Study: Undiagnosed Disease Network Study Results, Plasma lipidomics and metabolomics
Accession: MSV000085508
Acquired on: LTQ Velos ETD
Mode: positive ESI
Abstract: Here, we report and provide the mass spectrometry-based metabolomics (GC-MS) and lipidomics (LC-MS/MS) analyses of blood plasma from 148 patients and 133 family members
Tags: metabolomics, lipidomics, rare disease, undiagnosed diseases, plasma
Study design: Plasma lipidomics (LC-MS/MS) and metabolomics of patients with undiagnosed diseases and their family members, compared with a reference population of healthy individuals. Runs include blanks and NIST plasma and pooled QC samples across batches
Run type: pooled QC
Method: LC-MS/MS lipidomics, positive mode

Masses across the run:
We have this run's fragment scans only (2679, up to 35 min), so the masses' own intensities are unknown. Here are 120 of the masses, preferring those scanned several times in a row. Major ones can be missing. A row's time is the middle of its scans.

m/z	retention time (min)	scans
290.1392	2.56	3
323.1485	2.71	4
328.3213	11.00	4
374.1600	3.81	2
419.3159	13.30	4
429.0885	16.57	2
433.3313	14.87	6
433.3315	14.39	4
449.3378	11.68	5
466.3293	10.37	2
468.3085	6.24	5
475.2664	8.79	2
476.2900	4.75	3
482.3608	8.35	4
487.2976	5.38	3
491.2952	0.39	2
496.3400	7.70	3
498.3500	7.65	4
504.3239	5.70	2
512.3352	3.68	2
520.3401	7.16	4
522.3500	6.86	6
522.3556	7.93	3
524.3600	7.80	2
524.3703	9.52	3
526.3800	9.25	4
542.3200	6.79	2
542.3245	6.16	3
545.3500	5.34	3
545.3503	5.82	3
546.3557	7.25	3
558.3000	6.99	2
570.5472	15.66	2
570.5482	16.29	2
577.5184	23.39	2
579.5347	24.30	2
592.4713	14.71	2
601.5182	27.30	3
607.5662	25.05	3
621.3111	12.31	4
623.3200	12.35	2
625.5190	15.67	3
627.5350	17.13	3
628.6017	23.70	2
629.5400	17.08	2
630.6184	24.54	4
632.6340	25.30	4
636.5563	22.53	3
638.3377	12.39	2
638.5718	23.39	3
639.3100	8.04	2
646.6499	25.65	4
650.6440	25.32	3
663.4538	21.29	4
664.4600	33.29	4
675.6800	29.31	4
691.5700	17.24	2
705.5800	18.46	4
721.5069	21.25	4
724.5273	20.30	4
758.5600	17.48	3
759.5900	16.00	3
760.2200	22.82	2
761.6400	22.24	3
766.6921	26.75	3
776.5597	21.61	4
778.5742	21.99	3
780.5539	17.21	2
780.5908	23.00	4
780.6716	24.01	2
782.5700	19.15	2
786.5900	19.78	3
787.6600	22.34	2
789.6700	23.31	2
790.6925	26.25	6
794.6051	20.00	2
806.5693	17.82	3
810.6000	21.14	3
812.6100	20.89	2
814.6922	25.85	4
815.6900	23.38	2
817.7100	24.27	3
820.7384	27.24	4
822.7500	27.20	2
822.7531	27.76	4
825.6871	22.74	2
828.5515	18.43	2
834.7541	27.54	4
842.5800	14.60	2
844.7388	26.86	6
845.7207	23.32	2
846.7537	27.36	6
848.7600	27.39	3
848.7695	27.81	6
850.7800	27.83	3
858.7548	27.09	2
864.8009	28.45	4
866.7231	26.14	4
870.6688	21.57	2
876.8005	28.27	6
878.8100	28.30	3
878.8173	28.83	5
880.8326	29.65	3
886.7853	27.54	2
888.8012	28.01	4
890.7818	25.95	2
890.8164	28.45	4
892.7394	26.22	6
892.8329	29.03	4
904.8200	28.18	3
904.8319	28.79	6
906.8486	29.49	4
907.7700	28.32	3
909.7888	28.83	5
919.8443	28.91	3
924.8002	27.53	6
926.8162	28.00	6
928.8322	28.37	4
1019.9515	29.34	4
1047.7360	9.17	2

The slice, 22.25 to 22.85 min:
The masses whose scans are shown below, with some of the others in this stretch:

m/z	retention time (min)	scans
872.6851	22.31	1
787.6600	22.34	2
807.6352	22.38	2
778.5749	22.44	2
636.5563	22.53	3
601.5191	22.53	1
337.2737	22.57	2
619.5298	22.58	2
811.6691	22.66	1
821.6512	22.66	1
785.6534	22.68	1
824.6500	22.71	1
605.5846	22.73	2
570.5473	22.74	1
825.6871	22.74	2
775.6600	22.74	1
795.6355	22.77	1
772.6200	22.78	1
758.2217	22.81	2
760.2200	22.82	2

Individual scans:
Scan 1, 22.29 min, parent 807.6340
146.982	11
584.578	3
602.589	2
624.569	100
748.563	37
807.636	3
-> Tentatively the lipid SM 40:2;O2 (C45H89N2O6P, [M+Na]+).
Annotated peaks: 146.982 C2H5NaO4P+; 748.563 C42H80NNaO6P+; 807.636 C45H89N2NaO6P+ precursor

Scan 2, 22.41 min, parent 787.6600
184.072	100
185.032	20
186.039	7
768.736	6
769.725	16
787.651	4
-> Best ion formula, uncertain: C45H90N2O6P+. The selected precursor is its M+2 isotope peak.

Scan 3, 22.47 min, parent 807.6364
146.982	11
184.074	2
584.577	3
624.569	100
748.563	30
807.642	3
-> Tentatively the lipid SM 40:2;O2 (C45H89N2O6P, [M+Na]+).
Annotated peaks: 146.982 C2H5NaO4P+; 748.563 C42H80NNaO6P+; 807.642 C45H89N2NaO6P+ precursor

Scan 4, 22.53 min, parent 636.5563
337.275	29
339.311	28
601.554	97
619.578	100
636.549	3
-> Best ion formula, uncertain: C39H74NO5+. A better scan would help confirm this. Some main peaks are unassigned, so the spectrum may be mixed.

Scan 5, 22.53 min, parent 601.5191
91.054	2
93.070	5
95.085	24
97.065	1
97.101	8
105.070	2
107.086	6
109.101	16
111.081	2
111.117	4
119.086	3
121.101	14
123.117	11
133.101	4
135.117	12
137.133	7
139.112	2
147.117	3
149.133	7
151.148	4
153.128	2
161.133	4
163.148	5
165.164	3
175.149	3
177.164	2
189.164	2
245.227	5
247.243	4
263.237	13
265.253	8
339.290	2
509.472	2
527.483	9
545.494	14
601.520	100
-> Best ion formula, uncertain: C39H69O4+.
Annotated peaks: 91.054 C7H7+; 93.070 C7H9+; 95.085 C7H11+; 97.065 C6H9O+; 97.101 C7H13+; 105.070 C8H9+; 107.086 C8H11+; 109.101 C8H13+; 111.081 C7H11O+; 111.117 C8H15+; 119.086 C9H11+; 121.101 C9H13+; 123.117 C9H15+; 133.101 C10H13+; 135.117 C10H15+; 137.133 C10H17+; 139.112 C9H15O+; 147.117 C11H15+; 149.133 C11H17+; 151.148 C11H19+; 153.128 C10H17O+; 161.133 C12H17+; 163.148 C12H19+; 165.164 C12H21+; 175.149 C13H19+; 177.164 C13H21+; 189.164 C14H21+; 245.227 C18H29+; 247.243 C18H31+; 263.237 C18H31O+; 265.253 C18H33O+; 339.290 C21H39O3+; 509.472 C36H61O+; 527.483 C36H63O2+; 545.494 C36H65O3+; 601.520 C39H69O4+ precursor

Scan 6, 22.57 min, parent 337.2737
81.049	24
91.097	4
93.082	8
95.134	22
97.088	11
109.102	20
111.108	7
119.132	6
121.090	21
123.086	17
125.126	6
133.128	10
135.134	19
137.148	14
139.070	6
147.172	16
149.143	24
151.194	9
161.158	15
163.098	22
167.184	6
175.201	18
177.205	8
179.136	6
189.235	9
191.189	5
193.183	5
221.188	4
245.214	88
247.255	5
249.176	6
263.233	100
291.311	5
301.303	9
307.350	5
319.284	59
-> Best ion formula, uncertain: C21H37O3+.

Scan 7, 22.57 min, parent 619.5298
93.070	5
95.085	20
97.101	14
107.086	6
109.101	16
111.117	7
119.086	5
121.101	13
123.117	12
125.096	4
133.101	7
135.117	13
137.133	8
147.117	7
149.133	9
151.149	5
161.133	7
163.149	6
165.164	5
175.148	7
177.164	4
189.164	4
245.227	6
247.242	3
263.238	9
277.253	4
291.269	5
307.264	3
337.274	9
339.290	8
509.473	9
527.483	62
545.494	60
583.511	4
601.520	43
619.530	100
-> Ion C39H71O5+, likely [M+H]+ of C39H70O5; structure open.
Annotated peaks: 93.070 C7H9+; 95.085 C7H11+; 97.101 C7H13+; 107.086 C8H11+; 109.101 C8H13+; 111.117 C8H15+; 119.086 C9H11+; 121.101 C9H13+; 123.117 C9H15+; 125.096 C8H13O+; 133.101 C10H13+; 135.117 C10H15+; 137.133 C10H17+; 147.117 C11H15+; 149.133 C11H17+; 151.149 C11H19+; 161.133 C12H17+; 163.149 C12H19+; 165.164 C12H21+; 175.148 C13H19+; 177.164 C13H21+; 189.164 C14H21+; 245.227 C18H29+; 247.242 C18H31+; 263.238 C18H31O+; 277.253 C19H33O+; 291.269 C20H35O+; 307.264 C20H35O2+; 337.274 C21H37O3+; 339.290 C21H39O3+; 509.473 C36H61O+; 527.483 C36H63O2+; 545.494 C36H65O3+; 583.511 C39H67O3+; 601.520 C39H69O4+; 619.530 C39H71O5+ precursor

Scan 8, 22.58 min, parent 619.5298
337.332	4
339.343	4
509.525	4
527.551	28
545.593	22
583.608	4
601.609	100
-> Likely inorganic or metal-containing ion.

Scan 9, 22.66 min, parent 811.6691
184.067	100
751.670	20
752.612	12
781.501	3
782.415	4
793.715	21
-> Ion formula C47H92N2O6P+; adduct and structure open. A better scan would help confirm this. Some main peaks are unassigned, so the spectrum may be mixed.

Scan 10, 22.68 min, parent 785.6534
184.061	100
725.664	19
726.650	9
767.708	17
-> Best ion formula, uncertain: C45H90N2O6P+.

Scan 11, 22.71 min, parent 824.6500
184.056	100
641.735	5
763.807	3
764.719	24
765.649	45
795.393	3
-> Best ion formula, uncertain: C48H91NO7P+. A better scan would help confirm this. Some main peaks are unassigned, so the spectrum may be mixed.

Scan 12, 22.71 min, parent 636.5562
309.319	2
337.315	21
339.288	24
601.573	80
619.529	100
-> Likely inorganic or metal-containing ion.

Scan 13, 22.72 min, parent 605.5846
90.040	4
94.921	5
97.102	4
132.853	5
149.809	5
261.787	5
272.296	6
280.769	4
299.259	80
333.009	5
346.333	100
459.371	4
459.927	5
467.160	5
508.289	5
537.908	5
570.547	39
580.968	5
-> Likely inorganic or metal-containing ion. A better scan would help confirm this.

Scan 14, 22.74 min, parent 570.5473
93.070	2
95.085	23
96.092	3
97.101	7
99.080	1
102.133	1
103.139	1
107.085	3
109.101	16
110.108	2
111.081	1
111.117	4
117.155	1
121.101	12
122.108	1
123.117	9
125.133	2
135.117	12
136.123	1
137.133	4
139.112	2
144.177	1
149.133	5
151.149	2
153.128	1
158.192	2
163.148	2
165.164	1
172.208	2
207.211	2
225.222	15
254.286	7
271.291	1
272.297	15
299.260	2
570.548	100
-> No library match. No formula scored well. Low-mass fragments fit 163.148 C12H19+, 153.128 C10H17O+, 151.149 C11H19+, 149.133 C11H17+, 139.112 C9H15O+, 137.133 C10H17+, 135.117 C10H15+, 125.133 C9H17+, 123.117 C9H15+, 121.101 C9H13+, 111.117 C8H15+, 111.081 C7H11O+, 109.101 C8H13+, 107.085 C8H11+, 97.101 C7H13+, 95.085 C7H11+, 93.070 C7H9+.

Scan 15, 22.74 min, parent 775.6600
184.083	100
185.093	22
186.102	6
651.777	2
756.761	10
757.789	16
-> Best ion formula, uncertain: C44H90N2O6P+. The selected precursor is its M+2 isotope peak.

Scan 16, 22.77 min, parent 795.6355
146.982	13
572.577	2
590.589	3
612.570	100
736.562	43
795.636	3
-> Ion C44H89N2NaO6P+, likely [M+Na]+ of C44H89N2O6P; structure open.
Annotated peaks: 146.982 C2H5NaO4P+; 736.562 C41H80NNaO6P+; 795.636 C44H89N2NaO6P+ precursor

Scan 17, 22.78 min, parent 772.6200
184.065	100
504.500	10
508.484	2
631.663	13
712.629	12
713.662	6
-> Best ion formula, uncertain: C44H87NO7P+.

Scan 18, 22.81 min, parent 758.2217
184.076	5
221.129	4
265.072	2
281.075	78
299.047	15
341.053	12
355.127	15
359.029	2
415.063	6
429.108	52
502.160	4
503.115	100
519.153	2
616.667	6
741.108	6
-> Likely siloxane background ion. A better scan would help confirm this.

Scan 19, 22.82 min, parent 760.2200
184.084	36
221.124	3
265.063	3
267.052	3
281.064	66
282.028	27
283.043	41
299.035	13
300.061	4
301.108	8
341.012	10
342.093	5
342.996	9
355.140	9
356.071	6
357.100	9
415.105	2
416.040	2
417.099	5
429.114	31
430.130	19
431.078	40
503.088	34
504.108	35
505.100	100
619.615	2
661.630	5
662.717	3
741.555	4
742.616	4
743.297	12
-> Likely siloxane background ion. A better scan would help confirm this.

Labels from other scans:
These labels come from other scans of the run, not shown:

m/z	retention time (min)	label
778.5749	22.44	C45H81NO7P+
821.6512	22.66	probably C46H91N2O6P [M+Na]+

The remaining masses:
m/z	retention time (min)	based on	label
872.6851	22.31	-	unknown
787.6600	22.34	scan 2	perhaps an isotope peak of C45H90N2O6P+
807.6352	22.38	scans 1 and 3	tentatively SM 40:2;O2, C45H89N2O6P [M+Na]+
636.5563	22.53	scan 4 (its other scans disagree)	tentatively C39H74NO5+ (the spectrum may be mixed)
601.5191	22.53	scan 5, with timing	probably [M+H-H2O]+ of the molecule that gives 619.5298 (C39H70O5)
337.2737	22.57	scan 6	tentatively C21H37O3+
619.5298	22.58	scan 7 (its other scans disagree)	probably C39H70O5 [M+H]+
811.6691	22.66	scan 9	probably C47H92N2O6P+ (the spectrum may be mixed)
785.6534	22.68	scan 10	tentatively C45H90N2O6P+
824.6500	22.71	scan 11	tentatively C48H91NO7P+ (the spectrum may be mixed)
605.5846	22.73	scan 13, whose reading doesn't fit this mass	unknown
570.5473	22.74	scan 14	unknown
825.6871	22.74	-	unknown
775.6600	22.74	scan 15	perhaps an isotope peak of C44H90N2O6P+
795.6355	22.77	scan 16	probably C44H89N2O6P [M+Na]+
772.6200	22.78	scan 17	tentatively C44H87NO7P+
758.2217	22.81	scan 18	probably a siloxane background ion
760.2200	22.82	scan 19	probably a siloxane background ion

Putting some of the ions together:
- At 22.58 min, 2 masses probably come from one molecule, C39H70O5: 619.5298 [M+H]+ and 601.5191 [M+H-H2O]+.